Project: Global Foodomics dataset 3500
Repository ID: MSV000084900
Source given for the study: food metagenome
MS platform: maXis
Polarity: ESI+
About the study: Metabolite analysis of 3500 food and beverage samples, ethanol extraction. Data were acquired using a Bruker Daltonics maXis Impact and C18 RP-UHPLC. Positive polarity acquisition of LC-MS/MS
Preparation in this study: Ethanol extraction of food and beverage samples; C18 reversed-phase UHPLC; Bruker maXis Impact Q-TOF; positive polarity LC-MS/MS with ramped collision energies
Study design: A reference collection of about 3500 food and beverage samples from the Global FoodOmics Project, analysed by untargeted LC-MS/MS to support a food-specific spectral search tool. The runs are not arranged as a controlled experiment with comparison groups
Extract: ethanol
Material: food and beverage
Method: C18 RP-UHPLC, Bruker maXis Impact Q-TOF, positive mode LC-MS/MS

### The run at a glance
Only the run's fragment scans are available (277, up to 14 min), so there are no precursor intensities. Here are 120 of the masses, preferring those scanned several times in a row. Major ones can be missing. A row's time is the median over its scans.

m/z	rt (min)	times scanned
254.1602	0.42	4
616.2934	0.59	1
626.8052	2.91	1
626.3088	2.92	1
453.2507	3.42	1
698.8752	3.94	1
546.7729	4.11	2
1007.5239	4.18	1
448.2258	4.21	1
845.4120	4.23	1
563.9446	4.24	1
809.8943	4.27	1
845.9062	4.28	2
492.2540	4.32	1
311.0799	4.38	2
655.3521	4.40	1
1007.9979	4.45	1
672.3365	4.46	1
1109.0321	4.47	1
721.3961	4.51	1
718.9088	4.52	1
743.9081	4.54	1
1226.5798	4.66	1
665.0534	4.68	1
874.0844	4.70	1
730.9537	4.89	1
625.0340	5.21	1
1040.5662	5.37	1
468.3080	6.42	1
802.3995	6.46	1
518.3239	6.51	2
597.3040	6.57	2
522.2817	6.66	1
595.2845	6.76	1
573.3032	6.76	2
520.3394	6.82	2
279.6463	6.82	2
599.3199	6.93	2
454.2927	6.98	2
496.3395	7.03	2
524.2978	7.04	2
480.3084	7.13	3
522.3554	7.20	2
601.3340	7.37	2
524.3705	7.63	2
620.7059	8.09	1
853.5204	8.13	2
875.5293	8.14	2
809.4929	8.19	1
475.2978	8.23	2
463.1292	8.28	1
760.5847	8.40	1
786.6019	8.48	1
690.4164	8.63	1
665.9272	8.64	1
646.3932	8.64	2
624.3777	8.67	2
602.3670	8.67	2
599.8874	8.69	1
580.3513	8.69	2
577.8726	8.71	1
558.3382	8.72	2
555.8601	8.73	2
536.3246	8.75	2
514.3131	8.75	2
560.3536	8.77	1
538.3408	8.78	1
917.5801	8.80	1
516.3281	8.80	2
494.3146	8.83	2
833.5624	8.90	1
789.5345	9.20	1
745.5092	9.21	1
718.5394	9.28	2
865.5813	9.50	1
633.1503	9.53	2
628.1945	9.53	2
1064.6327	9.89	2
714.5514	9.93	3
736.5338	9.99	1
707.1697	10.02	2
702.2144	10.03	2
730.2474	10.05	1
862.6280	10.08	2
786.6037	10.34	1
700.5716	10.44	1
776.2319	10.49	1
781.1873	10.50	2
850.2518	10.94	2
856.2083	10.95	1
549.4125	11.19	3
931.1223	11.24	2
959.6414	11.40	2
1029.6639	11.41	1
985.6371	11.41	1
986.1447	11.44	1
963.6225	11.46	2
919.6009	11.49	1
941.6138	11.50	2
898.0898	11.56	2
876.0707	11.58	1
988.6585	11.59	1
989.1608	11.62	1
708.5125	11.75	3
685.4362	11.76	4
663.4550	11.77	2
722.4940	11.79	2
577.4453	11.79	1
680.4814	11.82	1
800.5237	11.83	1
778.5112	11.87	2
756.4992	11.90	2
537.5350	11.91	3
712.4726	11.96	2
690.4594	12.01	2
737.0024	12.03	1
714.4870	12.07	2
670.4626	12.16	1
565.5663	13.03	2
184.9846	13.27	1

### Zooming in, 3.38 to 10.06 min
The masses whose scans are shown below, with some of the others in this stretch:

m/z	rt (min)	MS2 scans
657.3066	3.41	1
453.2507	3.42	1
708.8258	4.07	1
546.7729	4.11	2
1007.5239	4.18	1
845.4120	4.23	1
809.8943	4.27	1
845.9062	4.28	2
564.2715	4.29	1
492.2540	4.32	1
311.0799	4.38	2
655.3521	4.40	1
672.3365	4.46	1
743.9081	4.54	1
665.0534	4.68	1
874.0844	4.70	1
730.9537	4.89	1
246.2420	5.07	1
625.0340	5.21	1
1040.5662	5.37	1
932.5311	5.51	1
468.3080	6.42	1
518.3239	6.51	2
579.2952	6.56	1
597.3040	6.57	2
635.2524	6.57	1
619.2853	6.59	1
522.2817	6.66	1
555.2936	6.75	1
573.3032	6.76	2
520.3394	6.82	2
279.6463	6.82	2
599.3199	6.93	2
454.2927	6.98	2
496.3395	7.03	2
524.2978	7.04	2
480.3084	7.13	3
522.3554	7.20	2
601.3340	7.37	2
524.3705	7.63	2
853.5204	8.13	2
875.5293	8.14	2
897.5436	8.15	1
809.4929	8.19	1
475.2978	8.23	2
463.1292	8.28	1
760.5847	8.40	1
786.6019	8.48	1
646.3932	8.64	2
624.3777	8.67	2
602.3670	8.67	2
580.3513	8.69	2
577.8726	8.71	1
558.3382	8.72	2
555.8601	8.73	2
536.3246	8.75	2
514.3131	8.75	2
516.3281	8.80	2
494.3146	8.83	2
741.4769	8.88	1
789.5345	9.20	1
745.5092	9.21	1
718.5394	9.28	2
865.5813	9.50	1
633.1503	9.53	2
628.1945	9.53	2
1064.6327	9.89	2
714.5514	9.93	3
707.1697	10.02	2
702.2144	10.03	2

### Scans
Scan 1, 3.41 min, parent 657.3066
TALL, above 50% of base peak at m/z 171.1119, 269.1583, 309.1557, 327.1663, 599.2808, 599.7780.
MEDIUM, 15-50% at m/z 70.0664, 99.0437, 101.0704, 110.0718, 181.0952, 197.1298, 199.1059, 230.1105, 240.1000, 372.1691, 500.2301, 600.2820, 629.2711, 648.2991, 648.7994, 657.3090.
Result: Neutral losses: C2H4 to 629.2711. Low-mass fragments fit 101.0704 C4H9N2O+, 99.0437 C5H7O2+.

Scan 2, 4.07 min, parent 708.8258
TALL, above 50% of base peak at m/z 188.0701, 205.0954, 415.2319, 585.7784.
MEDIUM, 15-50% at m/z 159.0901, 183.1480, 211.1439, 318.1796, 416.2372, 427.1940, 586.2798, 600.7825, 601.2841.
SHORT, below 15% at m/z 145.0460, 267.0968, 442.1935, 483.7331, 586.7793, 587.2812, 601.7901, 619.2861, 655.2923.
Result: Low-mass fragments fit 159.0901 C10H11N2+. Possible markers: 159.0901 (tryptophan immonium).

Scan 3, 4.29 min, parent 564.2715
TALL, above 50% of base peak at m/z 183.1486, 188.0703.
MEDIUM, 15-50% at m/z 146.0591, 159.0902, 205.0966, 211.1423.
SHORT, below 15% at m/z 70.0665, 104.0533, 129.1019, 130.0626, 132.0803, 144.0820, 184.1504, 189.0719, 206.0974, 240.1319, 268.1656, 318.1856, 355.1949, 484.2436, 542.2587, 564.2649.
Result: Low-mass fragments fit 159.0902 C10H11N2+, 129.1019 C6H13N2O+. Possible markers: 159.0902 (tryptophan immonium).

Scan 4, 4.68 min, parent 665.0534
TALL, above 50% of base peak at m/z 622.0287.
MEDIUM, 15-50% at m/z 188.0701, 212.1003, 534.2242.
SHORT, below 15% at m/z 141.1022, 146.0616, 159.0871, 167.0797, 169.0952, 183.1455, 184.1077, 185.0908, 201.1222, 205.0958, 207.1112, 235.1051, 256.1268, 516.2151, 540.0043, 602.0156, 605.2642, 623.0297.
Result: Low-mass fragments fit 141.1022 C7H13N2O+.

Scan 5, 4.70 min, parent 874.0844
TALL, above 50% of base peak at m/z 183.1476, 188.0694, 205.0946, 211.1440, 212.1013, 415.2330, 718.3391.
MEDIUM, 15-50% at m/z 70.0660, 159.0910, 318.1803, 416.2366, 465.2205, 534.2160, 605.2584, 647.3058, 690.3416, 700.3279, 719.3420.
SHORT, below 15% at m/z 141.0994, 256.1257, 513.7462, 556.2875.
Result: Low-mass fragments fit 159.0910 C10H11N2+. Possible markers: 159.0910 (tryptophan immonium).

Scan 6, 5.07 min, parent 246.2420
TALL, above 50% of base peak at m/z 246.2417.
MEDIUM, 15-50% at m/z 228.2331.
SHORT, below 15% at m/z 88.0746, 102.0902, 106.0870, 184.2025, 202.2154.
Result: The ion is C14H32NO2+. A better scan would help confirm this.

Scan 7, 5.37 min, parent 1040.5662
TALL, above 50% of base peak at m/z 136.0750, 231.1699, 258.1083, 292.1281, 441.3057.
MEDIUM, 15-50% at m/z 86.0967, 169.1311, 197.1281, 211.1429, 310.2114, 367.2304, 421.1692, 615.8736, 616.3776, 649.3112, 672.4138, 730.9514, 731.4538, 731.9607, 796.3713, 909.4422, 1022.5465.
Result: Neutral losses: H2O to 1022.5465. Low-mass fragments fit 86.0967 C5H12N+. Possible markers: 86.0967 (leucine or isoleucine immonium).

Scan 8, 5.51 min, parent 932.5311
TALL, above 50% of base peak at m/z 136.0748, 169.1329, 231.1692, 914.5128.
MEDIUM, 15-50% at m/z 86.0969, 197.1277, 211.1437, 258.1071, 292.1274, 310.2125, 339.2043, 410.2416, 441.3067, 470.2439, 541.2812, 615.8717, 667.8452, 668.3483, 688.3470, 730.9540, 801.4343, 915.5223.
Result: Neutral losses: H2O to 914.5128. Low-mass fragments fit 169.1329 C9H17N2O+.

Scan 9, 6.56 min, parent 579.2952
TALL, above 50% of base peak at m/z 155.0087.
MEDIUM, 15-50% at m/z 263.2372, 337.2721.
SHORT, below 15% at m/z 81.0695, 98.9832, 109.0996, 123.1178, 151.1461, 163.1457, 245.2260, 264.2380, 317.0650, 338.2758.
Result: Ion formula probably C32H44NaO8+. A better scan would help confirm this.
Assigned peaks:
337.2721 = C21H37O3+
317.0650 = C16H13O7+
245.2260 = C18H29+
109.0996 = C8H13+
81.0695 = C6H9+

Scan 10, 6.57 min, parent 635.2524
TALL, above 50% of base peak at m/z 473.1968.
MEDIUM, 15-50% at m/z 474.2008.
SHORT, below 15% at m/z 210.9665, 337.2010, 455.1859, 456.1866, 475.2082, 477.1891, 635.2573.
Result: Neutral losses: C6H10O5 to 473.1968, C6H12O6 to 455.1859.

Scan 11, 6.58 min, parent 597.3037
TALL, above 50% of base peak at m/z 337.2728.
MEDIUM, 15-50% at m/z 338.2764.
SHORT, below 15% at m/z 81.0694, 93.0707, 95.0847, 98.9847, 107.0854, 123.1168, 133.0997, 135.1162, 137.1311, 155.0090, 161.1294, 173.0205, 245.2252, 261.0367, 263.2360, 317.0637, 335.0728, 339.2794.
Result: A weak lead: LPI 18:2, C27H49O12P, [M+H]+.
Assigned peaks:
337.2728 = C21H37O3+
263.2360 = C18H31O+
173.0205 = C3H10O6P+
155.0090 = C3H8O5P+

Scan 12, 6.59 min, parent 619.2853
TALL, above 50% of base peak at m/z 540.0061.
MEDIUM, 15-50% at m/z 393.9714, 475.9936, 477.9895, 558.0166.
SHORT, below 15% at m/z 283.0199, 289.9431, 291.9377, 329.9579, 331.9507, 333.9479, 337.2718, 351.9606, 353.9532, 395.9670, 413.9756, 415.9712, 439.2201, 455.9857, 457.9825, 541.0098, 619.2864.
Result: Elutes with scan 11, and the two masses fit one molecule, C27H49O12P, as [M+H]+ there and [M+Na]+ here. So this ion is probably C27H49NaO12P+.

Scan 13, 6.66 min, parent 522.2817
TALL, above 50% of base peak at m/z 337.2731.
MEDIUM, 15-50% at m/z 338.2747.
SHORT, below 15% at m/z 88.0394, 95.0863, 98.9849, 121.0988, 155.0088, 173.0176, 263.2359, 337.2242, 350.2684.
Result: Probably LPS 18:2, C24H44NO9P, as [M+H]+.
Assigned peaks:
350.2684 = C21H36NO3+
337.2731 = C21H37O3+
263.2359 = C18H31O+
155.0088 = C3H8O5P+
88.0394 = C3H6NO2+

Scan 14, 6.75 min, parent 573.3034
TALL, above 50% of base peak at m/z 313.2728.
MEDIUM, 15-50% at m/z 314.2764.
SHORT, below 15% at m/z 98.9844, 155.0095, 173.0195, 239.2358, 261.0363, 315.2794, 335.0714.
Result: Probably LPI 16:0, C25H49O12P, as [M+H]+.
Assigned peaks:
313.2728 = C19H37O3+
155.0095 = C3H8O5P+

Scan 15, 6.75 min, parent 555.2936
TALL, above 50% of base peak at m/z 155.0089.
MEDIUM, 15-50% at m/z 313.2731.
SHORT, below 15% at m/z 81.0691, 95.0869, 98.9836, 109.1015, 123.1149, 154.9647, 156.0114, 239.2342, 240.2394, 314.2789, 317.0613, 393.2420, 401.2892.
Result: Probably LPI 16:0, C25H49O12P, as [M+H-H2O]+.
Assigned peaks:
401.2892 = C22H41O6+
317.0613 = C9H18O10P+
313.2731 = C19H37O3+
155.0089 = C3H8O5P+
109.1015 = C8H13+
98.9836 = H4O4P+

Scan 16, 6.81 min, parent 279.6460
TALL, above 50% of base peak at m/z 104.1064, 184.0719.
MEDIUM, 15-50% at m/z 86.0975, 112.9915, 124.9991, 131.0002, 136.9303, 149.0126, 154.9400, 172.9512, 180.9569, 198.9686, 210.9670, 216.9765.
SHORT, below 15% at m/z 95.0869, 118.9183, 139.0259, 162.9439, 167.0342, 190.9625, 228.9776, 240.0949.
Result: Likely inorganic or metal-containing ion. A better scan would help confirm this.

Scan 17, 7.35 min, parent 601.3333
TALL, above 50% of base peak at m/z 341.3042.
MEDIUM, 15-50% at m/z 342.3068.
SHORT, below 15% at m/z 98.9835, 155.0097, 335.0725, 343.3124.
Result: Probably LPI 18:0, C27H53O12P, as [M+H]+.
Assigned peaks:
341.3042 = C21H41O3+
335.0725 = C9H20O11P+
155.0097 = C3H8O5P+
98.9835 = H4O4P+

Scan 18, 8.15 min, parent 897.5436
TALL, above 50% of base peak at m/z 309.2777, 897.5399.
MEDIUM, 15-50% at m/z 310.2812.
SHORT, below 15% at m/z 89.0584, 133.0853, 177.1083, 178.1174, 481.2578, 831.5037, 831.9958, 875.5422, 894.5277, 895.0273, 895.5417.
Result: Low-mass fragments fit 133.0853 C6H13O3+, 89.0584 C4H9O2+. Possible markers: 133.0853 (polyethylene glycol unit).

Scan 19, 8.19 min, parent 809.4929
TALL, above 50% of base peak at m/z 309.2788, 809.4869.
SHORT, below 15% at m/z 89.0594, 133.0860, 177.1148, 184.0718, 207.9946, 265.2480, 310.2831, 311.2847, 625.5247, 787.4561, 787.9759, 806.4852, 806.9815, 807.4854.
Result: Low-mass fragments fit 133.0860 C6H13O3+, 89.0594 C4H9O2+. Possible markers: 133.0860 (polyethylene glycol unit).

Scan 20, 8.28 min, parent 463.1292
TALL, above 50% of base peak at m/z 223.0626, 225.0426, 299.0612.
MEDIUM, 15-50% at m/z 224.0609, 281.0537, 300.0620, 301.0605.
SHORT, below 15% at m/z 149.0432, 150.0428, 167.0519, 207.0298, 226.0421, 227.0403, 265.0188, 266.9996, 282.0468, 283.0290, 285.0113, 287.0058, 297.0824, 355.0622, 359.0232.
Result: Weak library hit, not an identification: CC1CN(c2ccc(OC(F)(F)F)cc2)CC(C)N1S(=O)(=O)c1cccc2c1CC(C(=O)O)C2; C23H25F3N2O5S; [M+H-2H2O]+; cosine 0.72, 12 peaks.

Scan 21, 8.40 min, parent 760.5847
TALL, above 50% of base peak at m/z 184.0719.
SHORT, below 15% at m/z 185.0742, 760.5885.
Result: C42H83NO8P+; most likely C42H82NO8P as [M+H]+. No structure assigned. Class: Glycerophospholipids. A better scan would help confirm this.
Assigned peaks:
760.5885 = C42H83NO8P+ (precursor)
184.0719 = C5H15NO4P+

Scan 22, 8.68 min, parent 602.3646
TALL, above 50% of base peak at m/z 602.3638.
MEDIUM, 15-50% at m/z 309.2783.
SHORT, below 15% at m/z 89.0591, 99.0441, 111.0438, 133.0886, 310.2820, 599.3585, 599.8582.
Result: Candidate ion formulas, none certain: C29H52N3O10+, score 0.09.

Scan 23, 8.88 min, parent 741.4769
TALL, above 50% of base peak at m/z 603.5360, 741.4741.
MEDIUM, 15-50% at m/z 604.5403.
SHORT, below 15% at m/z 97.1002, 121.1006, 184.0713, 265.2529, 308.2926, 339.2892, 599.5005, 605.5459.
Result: Low-mass fragments fit 121.1006 C9H13+, 97.1002 C7H13+.

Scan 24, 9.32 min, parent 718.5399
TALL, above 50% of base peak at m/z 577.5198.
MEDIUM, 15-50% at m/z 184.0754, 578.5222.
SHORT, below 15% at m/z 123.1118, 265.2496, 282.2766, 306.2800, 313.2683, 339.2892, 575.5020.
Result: The ion is C39H77NO8P+.

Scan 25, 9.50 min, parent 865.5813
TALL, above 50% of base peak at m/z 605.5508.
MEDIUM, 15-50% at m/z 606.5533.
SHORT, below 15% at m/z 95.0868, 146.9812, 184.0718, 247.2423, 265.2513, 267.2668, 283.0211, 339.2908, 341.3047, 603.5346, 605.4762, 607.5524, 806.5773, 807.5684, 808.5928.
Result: The ion is C45H86O13P+.

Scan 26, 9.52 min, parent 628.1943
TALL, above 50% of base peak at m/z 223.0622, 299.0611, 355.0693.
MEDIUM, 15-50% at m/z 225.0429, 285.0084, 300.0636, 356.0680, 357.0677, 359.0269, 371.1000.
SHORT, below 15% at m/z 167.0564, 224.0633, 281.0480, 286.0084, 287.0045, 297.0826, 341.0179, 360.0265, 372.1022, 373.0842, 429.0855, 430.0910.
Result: Likely siloxane background ion.

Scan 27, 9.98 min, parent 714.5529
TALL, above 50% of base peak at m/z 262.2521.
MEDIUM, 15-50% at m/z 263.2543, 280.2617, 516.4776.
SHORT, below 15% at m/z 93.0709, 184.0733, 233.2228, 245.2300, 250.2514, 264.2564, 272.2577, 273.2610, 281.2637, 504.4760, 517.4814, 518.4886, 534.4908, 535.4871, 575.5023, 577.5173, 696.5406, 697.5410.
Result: A weak lead: HexCer 34:2;O3, C40H75NO9, [M+H]+.
Assigned peaks:
696.5406 = C40H74NO8+ (H2O lost)
577.5173 = C37H69O4+
516.4776 = C34H62NO2+
504.4760 = C33H62NO2+
280.2617 = C18H34NO+
272.2577 = C16H34NO2+
262.2521 = C18H32N+
250.2514 = C17H32N+

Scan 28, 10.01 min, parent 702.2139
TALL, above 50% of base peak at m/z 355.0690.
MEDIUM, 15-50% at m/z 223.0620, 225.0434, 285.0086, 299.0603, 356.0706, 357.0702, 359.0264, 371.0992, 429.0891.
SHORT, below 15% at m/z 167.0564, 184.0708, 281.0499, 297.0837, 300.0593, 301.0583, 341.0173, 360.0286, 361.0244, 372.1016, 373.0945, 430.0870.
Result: Likely siloxane background ion.

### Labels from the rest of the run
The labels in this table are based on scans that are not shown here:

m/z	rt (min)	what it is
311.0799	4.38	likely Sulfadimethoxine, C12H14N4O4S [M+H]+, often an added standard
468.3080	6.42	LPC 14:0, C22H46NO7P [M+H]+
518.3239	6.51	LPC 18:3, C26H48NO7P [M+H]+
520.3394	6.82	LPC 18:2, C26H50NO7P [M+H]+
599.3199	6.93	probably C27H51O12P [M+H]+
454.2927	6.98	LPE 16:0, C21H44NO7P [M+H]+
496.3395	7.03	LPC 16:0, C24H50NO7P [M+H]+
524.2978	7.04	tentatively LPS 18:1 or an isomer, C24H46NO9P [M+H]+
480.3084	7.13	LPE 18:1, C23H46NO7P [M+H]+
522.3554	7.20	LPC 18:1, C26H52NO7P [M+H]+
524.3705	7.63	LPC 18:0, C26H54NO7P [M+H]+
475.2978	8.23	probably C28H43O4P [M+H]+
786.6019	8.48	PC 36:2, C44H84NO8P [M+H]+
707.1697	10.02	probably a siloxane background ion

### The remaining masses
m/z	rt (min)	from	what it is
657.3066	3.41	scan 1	no label
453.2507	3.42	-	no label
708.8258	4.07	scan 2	no label
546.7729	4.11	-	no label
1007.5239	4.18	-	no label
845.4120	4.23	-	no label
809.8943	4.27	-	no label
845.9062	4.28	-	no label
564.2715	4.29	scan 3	no label
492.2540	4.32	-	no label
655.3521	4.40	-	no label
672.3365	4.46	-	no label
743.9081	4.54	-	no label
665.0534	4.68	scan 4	no label
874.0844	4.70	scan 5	no label
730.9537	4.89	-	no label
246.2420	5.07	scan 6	probably C14H32NO2+
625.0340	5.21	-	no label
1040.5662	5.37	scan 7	no label
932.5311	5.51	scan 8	no label
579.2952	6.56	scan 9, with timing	tentatively C32H44NaO8+, though it may just be [M+H-H2O]+ of the molecule that gives 597.3040 (tentatively LPI 18:2)
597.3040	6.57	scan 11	tentatively LPI 18:2, C27H49O12P [M+H]+
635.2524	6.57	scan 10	no label
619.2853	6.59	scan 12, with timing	probably [M+Na]+ of the molecule that gives 597.3040 (tentatively LPI 18:2)
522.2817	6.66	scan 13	likely LPS 18:2, C24H44NO9P [M+H]+
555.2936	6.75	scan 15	likely LPI 16:0, C25H49O12P [M+H-H2O]+
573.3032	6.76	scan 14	likely LPI 16:0, C25H49O12P [M+H]+
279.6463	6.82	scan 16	probably an inorganic or metal-containing ion
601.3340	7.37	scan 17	likely LPI 18:0, C27H53O12P [M+H]+
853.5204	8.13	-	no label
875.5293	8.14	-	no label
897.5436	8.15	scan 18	no label
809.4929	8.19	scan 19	no label
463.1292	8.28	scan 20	no label
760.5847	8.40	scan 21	probably C42H82NO8P [M+H]+
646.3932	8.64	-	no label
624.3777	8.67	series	likely an ethoxylated polymer, one of a series 44.026 Da apart in neutral mass
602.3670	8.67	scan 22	no label
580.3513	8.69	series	likely an ethoxylated polymer, one of a series 44.026 Da apart in neutral mass
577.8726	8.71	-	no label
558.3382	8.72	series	likely an ethoxylated polymer, one of a series 44.026 Da apart in neutral mass
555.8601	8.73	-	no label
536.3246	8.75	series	likely an ethoxylated polymer, one of a series 44.026 Da apart in neutral mass
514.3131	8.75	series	likely an ethoxylated polymer, one of a series 44.026 Da apart in neutral mass
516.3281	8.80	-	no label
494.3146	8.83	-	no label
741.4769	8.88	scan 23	no label
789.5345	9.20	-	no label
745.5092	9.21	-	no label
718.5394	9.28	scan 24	probably C39H77NO8P+
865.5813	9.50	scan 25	probably C45H86O13P+
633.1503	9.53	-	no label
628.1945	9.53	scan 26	probably a siloxane background ion
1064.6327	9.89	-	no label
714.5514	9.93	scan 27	tentatively HexCer 34:2;O3, C40H75NO9 [M+H]+
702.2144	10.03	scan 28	probably a siloxane background ion

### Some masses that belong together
- At 6.57 min, 2 masses probably come from one molecule, tentatively LPI 18:2 (C27H49O12P): 597.3040 [M+H]+ and 619.2853 [M+Na]+.